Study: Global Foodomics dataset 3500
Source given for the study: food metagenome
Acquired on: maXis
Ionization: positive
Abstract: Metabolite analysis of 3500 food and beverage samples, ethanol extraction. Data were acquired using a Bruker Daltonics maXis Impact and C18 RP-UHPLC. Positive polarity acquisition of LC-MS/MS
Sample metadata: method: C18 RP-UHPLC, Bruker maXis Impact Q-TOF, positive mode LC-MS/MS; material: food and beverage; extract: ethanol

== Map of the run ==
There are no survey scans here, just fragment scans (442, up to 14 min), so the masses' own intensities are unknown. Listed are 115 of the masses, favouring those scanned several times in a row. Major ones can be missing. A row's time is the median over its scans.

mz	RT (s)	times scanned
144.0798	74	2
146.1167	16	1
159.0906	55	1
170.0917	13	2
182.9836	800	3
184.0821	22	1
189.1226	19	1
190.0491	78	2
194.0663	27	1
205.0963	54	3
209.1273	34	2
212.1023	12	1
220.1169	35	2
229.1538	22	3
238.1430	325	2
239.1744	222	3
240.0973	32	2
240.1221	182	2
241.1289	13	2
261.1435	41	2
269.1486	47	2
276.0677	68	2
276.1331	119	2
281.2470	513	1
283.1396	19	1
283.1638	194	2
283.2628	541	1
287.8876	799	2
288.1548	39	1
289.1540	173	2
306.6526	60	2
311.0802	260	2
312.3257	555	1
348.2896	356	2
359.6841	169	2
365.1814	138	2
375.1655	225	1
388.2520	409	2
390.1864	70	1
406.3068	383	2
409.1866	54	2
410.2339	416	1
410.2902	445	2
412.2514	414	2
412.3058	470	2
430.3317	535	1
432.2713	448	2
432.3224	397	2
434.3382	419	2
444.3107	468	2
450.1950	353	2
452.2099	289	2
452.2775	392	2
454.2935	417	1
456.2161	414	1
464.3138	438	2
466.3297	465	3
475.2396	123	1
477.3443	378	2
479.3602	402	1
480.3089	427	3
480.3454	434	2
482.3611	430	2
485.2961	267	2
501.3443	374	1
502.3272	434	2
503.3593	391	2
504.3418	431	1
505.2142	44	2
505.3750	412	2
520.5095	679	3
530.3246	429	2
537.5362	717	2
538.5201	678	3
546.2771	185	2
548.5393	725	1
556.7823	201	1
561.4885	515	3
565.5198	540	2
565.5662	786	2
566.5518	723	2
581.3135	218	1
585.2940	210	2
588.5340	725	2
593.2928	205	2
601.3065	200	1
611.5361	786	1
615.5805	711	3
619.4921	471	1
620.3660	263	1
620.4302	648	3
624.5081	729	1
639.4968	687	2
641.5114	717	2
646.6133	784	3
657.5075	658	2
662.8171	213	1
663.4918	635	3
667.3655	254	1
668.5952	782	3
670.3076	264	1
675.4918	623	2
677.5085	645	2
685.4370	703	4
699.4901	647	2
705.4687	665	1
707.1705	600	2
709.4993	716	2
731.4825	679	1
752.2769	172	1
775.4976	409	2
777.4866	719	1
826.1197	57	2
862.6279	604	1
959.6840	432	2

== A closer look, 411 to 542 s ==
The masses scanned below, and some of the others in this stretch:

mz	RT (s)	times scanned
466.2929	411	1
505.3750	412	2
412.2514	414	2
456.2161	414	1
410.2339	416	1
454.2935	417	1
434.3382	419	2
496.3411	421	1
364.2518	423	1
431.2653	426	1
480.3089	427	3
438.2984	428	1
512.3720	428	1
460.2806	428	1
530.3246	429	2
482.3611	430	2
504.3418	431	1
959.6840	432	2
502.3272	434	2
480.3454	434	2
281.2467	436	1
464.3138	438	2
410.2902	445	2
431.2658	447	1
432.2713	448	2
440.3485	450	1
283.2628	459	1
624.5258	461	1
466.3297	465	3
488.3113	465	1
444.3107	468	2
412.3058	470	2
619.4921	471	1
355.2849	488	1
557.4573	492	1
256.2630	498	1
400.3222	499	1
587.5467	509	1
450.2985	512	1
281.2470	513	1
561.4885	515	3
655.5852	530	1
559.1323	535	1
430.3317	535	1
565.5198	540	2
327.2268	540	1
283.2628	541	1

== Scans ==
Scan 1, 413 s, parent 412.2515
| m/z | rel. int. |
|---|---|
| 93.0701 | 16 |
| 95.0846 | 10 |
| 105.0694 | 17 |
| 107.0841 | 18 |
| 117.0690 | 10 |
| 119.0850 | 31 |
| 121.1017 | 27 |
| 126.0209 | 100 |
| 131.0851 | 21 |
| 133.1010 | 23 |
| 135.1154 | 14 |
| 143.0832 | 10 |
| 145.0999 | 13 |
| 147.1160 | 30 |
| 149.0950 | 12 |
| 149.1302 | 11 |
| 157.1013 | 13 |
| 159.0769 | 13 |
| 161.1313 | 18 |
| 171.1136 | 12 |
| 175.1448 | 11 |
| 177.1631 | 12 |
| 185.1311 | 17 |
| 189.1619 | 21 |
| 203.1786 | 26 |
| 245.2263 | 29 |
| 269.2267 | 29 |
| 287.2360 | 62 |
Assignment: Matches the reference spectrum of FA 20:4 amide of taurine: C22H37NO4S, ion [M+H]+.
Peak assignments:
93.0701 C7H9+
95.0846 C7H11+
105.0694 C8H9+
107.0841 C8H11+
117.0690 C9H9+
119.0850 C9H11+
121.1017 C9H13+
126.0209 C2H8NO3S+
131.0851 C10H11+
133.1010 C10H13+
135.1154 C10H15+
145.0999 C11H13+
147.1160 C11H15+
149.0950 C10H13O+
157.1013 C12H13+
161.1313 C12H17+
177.1631 C13H21+
185.1311 C14H17+
189.1619 C14H21+
203.1786 C15H23+
245.2263 C18H29+ loss of C4H9NO4S
287.2360 C20H31O+ loss of C2H7NO3S

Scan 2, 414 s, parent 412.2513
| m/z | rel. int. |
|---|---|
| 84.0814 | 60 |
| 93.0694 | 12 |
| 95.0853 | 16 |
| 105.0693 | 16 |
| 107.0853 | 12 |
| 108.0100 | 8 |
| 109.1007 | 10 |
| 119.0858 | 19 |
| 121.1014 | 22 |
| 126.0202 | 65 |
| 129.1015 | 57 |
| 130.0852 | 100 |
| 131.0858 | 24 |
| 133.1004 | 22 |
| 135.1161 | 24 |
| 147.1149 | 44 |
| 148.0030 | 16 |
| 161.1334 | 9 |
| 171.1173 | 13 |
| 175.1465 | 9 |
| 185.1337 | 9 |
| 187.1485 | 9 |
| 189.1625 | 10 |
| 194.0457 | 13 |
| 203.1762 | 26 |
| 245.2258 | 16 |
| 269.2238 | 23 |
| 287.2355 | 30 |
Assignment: Likely formula C22H37NO4S ([M+H]+, ion C22H38NO4S+).
Peak assignments:
84.0814 C5H10N+
93.0694 C7H9+
95.0853 C7H11+
105.0693 C8H9+
107.0853 C8H11+
108.0100 C2H6NO2S+
109.1007 C8H13+
119.0858 C9H11+
121.1014 C9H13+
126.0202 C2H8NO3S+
130.0852 C6H12NO2+
133.1004 C10H13+
135.1161 C10H15+
147.1149 C11H15+
171.1173 C13H15+
175.1465 C13H19+
185.1337 C11H21S+
187.1485 C14H19+
189.1625 C14H21+
194.0457 C6H12NO4S+
245.2258 C18H29+ loss of C4H9NO4S
269.2238 C20H29+
287.2355 C20H31O+ loss of C2H7NO3S

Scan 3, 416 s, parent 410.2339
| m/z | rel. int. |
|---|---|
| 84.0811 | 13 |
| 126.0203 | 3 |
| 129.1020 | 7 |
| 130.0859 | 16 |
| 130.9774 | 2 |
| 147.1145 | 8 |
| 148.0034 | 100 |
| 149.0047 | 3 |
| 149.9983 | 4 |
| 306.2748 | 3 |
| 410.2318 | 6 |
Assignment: Likely formula C20H37NO4S ([M+Na]+, ion C20H37NNaO4S+). Likely class: Fatty Acyls.
Peak assignments:
84.0811 C5H10N+
130.0859 C6H12NO2+
410.2318 C20H37NNaO4S+ (precursor)

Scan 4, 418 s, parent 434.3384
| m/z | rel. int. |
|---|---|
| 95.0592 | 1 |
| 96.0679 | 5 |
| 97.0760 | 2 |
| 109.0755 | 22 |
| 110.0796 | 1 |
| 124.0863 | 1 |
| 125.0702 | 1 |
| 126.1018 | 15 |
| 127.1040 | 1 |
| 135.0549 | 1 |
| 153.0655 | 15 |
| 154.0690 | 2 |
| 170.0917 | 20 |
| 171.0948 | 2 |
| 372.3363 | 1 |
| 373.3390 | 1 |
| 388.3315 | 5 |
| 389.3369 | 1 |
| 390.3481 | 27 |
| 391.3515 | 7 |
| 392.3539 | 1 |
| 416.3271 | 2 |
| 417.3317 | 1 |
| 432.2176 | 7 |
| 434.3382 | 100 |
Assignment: Likely formula C25H43N3O3 ([M+H]+, ion C25H44N3O3+). Likely class: Carboxylic acids and derivatives.
Peak assignments:
97.0760 C5H9N2+
109.0755 C6H9N2+
124.0863 C6H10N3+
126.1018 C6H12N3+
153.0655 C7H9N2O2+
170.0917 C7H12N3O2+
372.3363 C24H42N3+ loss of CH2O3
388.3315 C24H42N3O+ loss of CH2O2
390.3481 C24H44N3O+ loss of CO2
416.3271 C25H42N3O2+ loss of H2O
434.3382 C25H44N3O3+ (precursor)

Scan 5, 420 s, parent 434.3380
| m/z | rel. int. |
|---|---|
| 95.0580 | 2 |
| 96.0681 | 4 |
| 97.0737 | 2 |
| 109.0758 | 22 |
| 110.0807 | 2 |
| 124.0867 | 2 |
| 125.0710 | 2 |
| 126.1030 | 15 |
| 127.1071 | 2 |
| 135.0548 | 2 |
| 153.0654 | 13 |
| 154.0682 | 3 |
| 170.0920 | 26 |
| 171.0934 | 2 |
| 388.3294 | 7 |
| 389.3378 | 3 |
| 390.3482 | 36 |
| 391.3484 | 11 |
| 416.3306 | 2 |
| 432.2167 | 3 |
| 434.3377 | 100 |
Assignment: Likely formula C25H43N3O3 ([M+H]+, ion C25H44N3O3+).
Peak assignments:
109.0758 C6H9N2+
124.0867 C6H10N3+
125.0710 C6H9N2O+
126.1030 C6H12N3+
135.0548 C7H7N2O+
153.0654 C7H9N2O2+
170.0920 C7H12N3O2+
388.3294 C24H42N3O+ loss of CH2O2
390.3482 C24H44N3O+ loss of CO2
434.3377 C25H44N3O3+ (precursor)

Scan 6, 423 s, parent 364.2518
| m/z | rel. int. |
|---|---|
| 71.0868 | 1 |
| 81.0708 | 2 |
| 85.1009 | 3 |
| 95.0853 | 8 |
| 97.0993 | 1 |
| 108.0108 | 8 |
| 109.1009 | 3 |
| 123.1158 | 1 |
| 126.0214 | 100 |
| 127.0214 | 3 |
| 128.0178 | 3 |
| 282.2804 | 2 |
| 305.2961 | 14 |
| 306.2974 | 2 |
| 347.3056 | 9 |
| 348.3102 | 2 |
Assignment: [M+H]+ of Tau-C16:0 (C18H37NO4S); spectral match. CCCCCCCCCCCCCCCC(=O)NCCS(=O)(=O)O Chain isomers are possible.
Peak assignments:
81.0708 C6H9+
85.1009 C6H13+
95.0853 C7H11+
108.0108 C2H6NO2S+
109.1009 C8H13+
123.1158 C9H15+
126.0214 C2H8NO3S+
127.0214 C6H7OS+

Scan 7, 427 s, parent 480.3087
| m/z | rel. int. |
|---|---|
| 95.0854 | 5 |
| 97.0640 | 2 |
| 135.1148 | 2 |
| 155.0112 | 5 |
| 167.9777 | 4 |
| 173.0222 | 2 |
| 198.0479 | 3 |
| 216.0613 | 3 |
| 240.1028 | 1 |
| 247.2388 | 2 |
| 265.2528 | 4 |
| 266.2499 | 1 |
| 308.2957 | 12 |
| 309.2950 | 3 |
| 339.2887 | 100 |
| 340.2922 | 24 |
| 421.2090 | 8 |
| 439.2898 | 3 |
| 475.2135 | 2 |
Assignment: Level 3: LPE 18:1 | C23H46NO7P | [M+H]+.
Peak assignments:
95.0854 C7H11+
308.2957 C20H38NO+ loss of C3H9O6P
339.2887 C21H39O3+ loss of C2H8NO4P

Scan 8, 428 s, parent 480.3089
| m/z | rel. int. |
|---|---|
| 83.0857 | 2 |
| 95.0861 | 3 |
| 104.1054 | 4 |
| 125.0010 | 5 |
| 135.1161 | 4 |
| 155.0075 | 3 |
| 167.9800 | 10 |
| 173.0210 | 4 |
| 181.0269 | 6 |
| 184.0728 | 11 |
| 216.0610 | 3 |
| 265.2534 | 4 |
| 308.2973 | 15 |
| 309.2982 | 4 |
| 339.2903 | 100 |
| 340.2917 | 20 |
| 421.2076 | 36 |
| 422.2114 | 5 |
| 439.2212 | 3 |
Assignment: Composition C23H47NO7P+; not identified further.
Peak assignments:
184.0728 C5H15NO4P+
265.2534 C18H33O+
339.2903 C21H39O3+ loss of C2H8NO4P

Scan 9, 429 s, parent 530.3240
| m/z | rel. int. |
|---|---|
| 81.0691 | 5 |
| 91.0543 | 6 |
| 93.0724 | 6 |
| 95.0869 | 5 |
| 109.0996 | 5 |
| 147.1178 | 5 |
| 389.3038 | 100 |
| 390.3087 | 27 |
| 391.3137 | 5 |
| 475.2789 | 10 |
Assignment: [M+H]+ of LPE 22:4, C27H48NO7P (rule-based lipid annotation). Double-bond position and branching are not determined.
Peak assignments:
81.0691 C6H9+
91.0543 C7H7+
109.0996 C8H13+
389.3038 C25H41O3+ loss of C2H8NO4P
475.2789 C24H44O7P+ loss of C3H5N

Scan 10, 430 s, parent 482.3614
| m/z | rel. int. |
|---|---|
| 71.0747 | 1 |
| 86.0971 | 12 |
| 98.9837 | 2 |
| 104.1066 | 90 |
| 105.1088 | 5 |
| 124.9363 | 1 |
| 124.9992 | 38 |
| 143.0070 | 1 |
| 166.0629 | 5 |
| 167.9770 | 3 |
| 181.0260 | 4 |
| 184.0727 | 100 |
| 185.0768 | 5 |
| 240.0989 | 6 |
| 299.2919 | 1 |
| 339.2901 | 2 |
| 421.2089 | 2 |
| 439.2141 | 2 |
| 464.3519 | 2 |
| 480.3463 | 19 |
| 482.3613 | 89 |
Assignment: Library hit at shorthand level: LPC O-16:0 | C24H52NO6P | [M+H]+. Branching and the place of the chain on the backbone are not determined.
Peak assignments:
86.0971 C5H12N+
98.9837 H4O4P+
104.1066 C5H14NO+
124.9992 C2H6O4P+
166.0629 C5H13NO3P+
184.0727 C5H15NO4P+
482.3613 C24H53NO6P+ (precursor)

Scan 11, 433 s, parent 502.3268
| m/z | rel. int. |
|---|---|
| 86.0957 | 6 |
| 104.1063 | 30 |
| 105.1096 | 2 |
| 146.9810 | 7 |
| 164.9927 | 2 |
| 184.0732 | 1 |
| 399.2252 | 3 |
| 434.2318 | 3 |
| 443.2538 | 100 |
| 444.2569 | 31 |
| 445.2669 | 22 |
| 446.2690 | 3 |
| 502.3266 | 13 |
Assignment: C24H50NO6P, [M+Na]+: LPC O-16:1 or an isomer (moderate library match).
Peak assignments:
86.0957 C5H12N+
104.1063 C5H14NO+
146.9810 C2H5NaO4P+
399.2252 C19H37NaO5P+ loss of C5H13NO
443.2538 C21H41NaO6P+ loss of C3H9N
445.2669 C21H43NaO6P+ loss of C3H7N
502.3266 C24H50NNaO6P+ (precursor)

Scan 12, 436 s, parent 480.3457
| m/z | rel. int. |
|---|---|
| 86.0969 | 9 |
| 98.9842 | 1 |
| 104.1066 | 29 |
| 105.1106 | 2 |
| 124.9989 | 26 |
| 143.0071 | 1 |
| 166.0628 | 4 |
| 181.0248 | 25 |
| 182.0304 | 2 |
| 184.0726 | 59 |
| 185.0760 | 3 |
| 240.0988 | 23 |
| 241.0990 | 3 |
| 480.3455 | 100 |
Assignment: Elutes with scan 11, and together they fit one molecule, C24H50NO6P, as [M+Na]+ there and [M+H]+ here. That would make the ion C24H51NO6P+.
Peak assignments:
86.0969 C5H12N+
104.1066 C5H14NO+
124.9989 C2H6O4P+
166.0628 C5H13NO3P+
181.0248 C5H10O5P+
184.0726 C5H15NO4P+
240.0988 C8H19NO5P+
480.3455 C24H51NO6P+ (precursor)

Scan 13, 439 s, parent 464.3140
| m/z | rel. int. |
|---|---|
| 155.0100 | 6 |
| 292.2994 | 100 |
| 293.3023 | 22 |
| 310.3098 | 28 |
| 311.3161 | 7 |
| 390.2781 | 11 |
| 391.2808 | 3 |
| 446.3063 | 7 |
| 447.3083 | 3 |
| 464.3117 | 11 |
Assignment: [M+H]+ of LPE O-18:2, C23H46NO6P; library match, given at the level the spectrum supports. The chain is known only by its carbons and double bonds.
Peak assignments:
155.0100 C3H8O5P+
292.2994 C20H38N+ loss of C3H9O6P
310.3098 C20H40NO+ loss of C3H7O5P
390.2781 C20H41NO4P+ loss of C3H6O2
464.3117 C23H47NO6P+ (precursor)

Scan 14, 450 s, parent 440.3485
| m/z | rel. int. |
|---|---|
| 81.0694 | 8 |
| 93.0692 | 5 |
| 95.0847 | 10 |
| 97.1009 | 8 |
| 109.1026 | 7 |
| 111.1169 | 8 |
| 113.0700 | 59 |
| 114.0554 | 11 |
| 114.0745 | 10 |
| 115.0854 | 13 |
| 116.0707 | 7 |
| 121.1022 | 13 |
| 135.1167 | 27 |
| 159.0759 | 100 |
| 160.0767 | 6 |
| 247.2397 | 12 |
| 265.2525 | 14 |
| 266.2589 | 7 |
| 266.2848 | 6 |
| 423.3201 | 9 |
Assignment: C24H45N3O4, seen as [M+H]+: FA 18:1 amide of citrulline. The chain is known only by its carbons and double bonds.
Peak assignments:
81.0694 C6H9+
93.0692 C7H9+
95.0847 C7H11+
97.1009 C7H13+
111.1169 C8H15+
113.0700 C5H9N2O+
114.0554 C5H8NO2+
115.0854 C5H11N2O+
116.0707 C5H10NO2+
135.1167 C10H15+
159.0759 C6H11N2O3+
247.2397 C18H31+ loss of C6H15N3O4
265.2525 C18H33O+ loss of C6H13N3O3
266.2589 C16H32N3+ loss of C8H14O4
423.3201 C24H43N2O4+ loss of NH3

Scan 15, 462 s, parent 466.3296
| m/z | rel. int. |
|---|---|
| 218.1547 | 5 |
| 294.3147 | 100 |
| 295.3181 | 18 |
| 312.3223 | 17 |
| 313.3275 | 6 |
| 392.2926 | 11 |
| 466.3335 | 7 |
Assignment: Likely formula C23H48NO6P ([M+H]+, ion C23H49NO6P+).
Chance of each structure for C23H48NO6P [M+H]+:
CCCCCCCCC=CCCCCCCCCNCCOP(=O)(O)OCC(O)CO (in silico): 0.09
not listed: 0.91
Peak assignments:
218.1547 C14H20NO+
294.3147 C20H40N+ loss of C3H9O6P
312.3223 C20H42NO+ loss of C3H7O5P
392.2926 C20H43NO4P+ loss of C3H6O2

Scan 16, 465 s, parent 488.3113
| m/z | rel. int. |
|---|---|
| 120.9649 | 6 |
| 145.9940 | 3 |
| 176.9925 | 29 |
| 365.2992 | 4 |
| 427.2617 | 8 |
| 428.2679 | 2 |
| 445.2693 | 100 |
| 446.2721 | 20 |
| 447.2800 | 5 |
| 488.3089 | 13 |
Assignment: Appears at about the same time as scan 15, and together they fit one molecule, C23H48NO6P, as [M+H]+ there and [M+Na]+ here. Probably LPE O-18:1, C23H48NO6P, as [M+Na]+.
Peak assignments:
365.2992 C21H42NaO3+ loss of C2H6NO3P
445.2693 C21H43NaO6P+ loss of C2H5N
447.2800 C21H45NaO6P+ loss of C2H3N
488.3089 C23H48NNaO6P+ (precursor)

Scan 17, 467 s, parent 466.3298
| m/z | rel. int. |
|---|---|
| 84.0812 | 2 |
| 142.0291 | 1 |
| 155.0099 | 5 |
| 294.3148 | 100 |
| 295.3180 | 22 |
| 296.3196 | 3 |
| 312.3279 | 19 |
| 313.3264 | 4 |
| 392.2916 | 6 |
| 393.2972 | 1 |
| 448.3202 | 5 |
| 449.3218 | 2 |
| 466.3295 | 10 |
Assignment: Comes out with scan 16, and together they fit one molecule, C23H48NO6P, as [M+Na]+ there and [M+H]+ here. The ion is then C23H49NO6P+.
Chance of each structure for C23H48NO6P [M+H]+:
CCCCCCCCC=CCCCCCCCCNCCOP(=O)(O)OCC(O)CO (in silico): 0.09
not listed: 0.91
Peak assignments:
155.0099 C3H8O5P+
294.3148 C20H40N+ loss of C3H9O6P
392.2916 C20H43NO4P+ loss of C3H6O2
448.3202 C23H47NO5P+ loss of H2O
466.3295 C23H49NO6P+ (precursor)

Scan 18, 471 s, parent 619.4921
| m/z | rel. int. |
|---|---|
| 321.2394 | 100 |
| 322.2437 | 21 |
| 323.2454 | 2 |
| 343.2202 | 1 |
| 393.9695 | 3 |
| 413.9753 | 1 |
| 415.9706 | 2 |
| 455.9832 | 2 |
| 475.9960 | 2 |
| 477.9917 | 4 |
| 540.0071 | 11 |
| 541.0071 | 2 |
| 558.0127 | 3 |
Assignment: Composition C36H68NaO6+; not identified further.

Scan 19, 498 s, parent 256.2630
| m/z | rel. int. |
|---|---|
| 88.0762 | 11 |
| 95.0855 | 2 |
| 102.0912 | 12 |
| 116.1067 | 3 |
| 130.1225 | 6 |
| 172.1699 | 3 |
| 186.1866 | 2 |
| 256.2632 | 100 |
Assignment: Level 3: C16H33NO | [M+H]+ | Palmitamide or isomer | CCCCCCCCCCCCCCCC(N)=O Lipid shorthand: FA 16:0 amide. The spectrum does not place double bonds or branches.
Peak assignments:
88.0762 C4H10NO+ loss of C12H24
102.0912 C5H12NO+ loss of C11H22
116.1067 C6H14NO+ loss of C10H20
130.1225 C7H16NO+ loss of C9H18
172.1699 C10H22NO+ loss of C6H12
256.2632 C16H34NO+ (precursor)

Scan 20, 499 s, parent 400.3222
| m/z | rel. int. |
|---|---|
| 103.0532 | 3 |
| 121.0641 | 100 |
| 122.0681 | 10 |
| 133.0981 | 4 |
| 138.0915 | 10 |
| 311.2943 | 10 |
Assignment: A weak lead: FA 18:2 amide of tyramine, C26H41NO2, [M+H]+.
Peak assignments:
121.0641 C8H9O+
138.0915 C8H12NO+
311.2943 C20H39O2+ loss of C6H3N

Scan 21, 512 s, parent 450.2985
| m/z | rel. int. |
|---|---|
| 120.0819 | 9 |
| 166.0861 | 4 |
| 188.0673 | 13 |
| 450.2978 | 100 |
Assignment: Likely formula C27H41NO3 ([M+Na]+, ion C27H41NNaO3+). Another ion of the same compound would help confirm this.
Peak assignments:
166.0861 C9H12NO2+
188.0673 C9H11NNaO2+
450.2978 C27H41NNaO3+ (precursor)

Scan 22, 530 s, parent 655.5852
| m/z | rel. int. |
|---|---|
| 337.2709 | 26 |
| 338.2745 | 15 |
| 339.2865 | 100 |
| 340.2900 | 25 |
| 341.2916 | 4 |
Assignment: Composition C38H80NaO6+; not identified further.

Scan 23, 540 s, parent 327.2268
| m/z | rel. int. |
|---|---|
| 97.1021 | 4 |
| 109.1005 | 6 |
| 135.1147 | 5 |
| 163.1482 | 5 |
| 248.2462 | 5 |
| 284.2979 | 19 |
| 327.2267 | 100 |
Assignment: Low-mass fragments fit 163.1482 C12H19+, 109.1005 C8H13+. Formula: undetermined. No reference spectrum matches.

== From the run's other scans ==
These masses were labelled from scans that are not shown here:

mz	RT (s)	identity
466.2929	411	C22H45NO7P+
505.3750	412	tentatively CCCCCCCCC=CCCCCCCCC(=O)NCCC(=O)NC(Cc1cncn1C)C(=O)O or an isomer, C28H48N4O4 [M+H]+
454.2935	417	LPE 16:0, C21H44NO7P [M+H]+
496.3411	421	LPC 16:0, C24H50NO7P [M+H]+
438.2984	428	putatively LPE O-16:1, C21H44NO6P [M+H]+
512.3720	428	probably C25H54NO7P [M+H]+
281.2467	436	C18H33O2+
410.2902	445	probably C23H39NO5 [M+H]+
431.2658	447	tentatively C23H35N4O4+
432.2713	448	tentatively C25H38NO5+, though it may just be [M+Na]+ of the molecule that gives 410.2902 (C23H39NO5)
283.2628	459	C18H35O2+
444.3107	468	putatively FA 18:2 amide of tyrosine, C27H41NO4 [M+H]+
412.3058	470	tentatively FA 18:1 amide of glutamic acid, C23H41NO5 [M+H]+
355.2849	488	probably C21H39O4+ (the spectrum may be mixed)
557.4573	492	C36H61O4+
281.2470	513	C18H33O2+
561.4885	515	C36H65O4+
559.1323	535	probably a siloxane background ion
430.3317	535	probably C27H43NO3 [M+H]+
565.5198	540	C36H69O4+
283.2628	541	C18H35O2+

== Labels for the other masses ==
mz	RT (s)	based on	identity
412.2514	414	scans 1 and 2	putatively FA 20:4 amide of taurine, C22H37NO4S [M+H]+
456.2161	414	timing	probably [M+2Na-H]+ of the molecule that gives 412.2514 (putatively FA 20:4 amide of taurine)
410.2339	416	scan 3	probably C20H37NO4S [M+Na]+
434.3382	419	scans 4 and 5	probably C25H43N3O3 [M+H]+
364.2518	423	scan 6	putatively Tau-C16:0 or an isomer, C18H37NO4S [M+H]+
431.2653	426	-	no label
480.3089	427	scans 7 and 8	LPE 18:1, C23H46NO7P [M+H]+
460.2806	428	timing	probably [M+Na]+ of the molecule that gives 438.2984 (putatively LPE O-16:1)
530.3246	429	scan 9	LPE 22:4, C27H48NO7P [M+H]+
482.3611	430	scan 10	putatively LPC O-16:0, C24H52NO6P [M+H]+
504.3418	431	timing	probably [M+Na]+ of the molecule that gives 482.3611 (putatively LPC O-16:0)
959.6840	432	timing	probably [2M+H]+ of the molecule that gives 502.3272 (tentatively LPC O-16:1 or an isomer)
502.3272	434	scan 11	tentatively LPC O-16:1 or an isomer, C24H50NO6P [M+Na]+
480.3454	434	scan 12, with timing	probably [M+H]+ of the molecule that gives 502.3272 (tentatively LPC O-16:1 or an isomer)
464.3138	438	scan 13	putatively LPE O-18:2, C23H46NO6P [M+H]+
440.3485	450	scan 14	putatively FA 18:1 amide of citrulline, C24H45N3O4 [M+H]+
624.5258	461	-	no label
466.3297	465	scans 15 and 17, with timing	probably [M+H]+ of the molecule that gives 488.3113 (likely LPE O-18:1)
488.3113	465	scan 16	likely LPE O-18:1, C23H48NO6P [M+Na]+
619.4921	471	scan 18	C36H68NaO6+
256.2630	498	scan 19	tentatively Palmitamide or an isomer, C16H33NO [M+H]+, usually a lab contaminant
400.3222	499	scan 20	tentatively FA 18:2 amide of tyramine, C26H41NO2 [M+H]+
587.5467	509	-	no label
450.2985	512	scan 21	probably C27H41NO3 [M+Na]+
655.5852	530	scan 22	C38H80NaO6+
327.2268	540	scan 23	no label

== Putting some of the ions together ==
- At 414 s, 2 masses probably come from one molecule, putatively FA 20:4 amide of taurine (C22H37NO4S): 412.2514 [M+H]+ and 456.2161 [M+2Na-H]+.
- At 428 s, 2 masses probably come from one molecule, putatively LPE O-16:1 (C21H44NO6P): 438.2984 [M+H]+ and 460.2806 [M+Na]+.
- At 430 s, 2 masses probably come from one molecule, putatively LPC O-16:0 (C24H52NO6P): 482.3611 [M+H]+ and 504.3418 [M+Na]+.
- At 434 s, 3 masses probably come from one molecule, tentatively LPC O-16:1 or an isomer (C24H50NO6P): 502.3272 [M+Na]+, 480.3454 [M+H]+ and 959.6840 [2M+H]+.
- At 465 s, 2 masses probably come from one molecule, likely LPE O-18:1 (C23H48NO6P): 488.3113 [M+Na]+ and 466.3297 [M+H]+.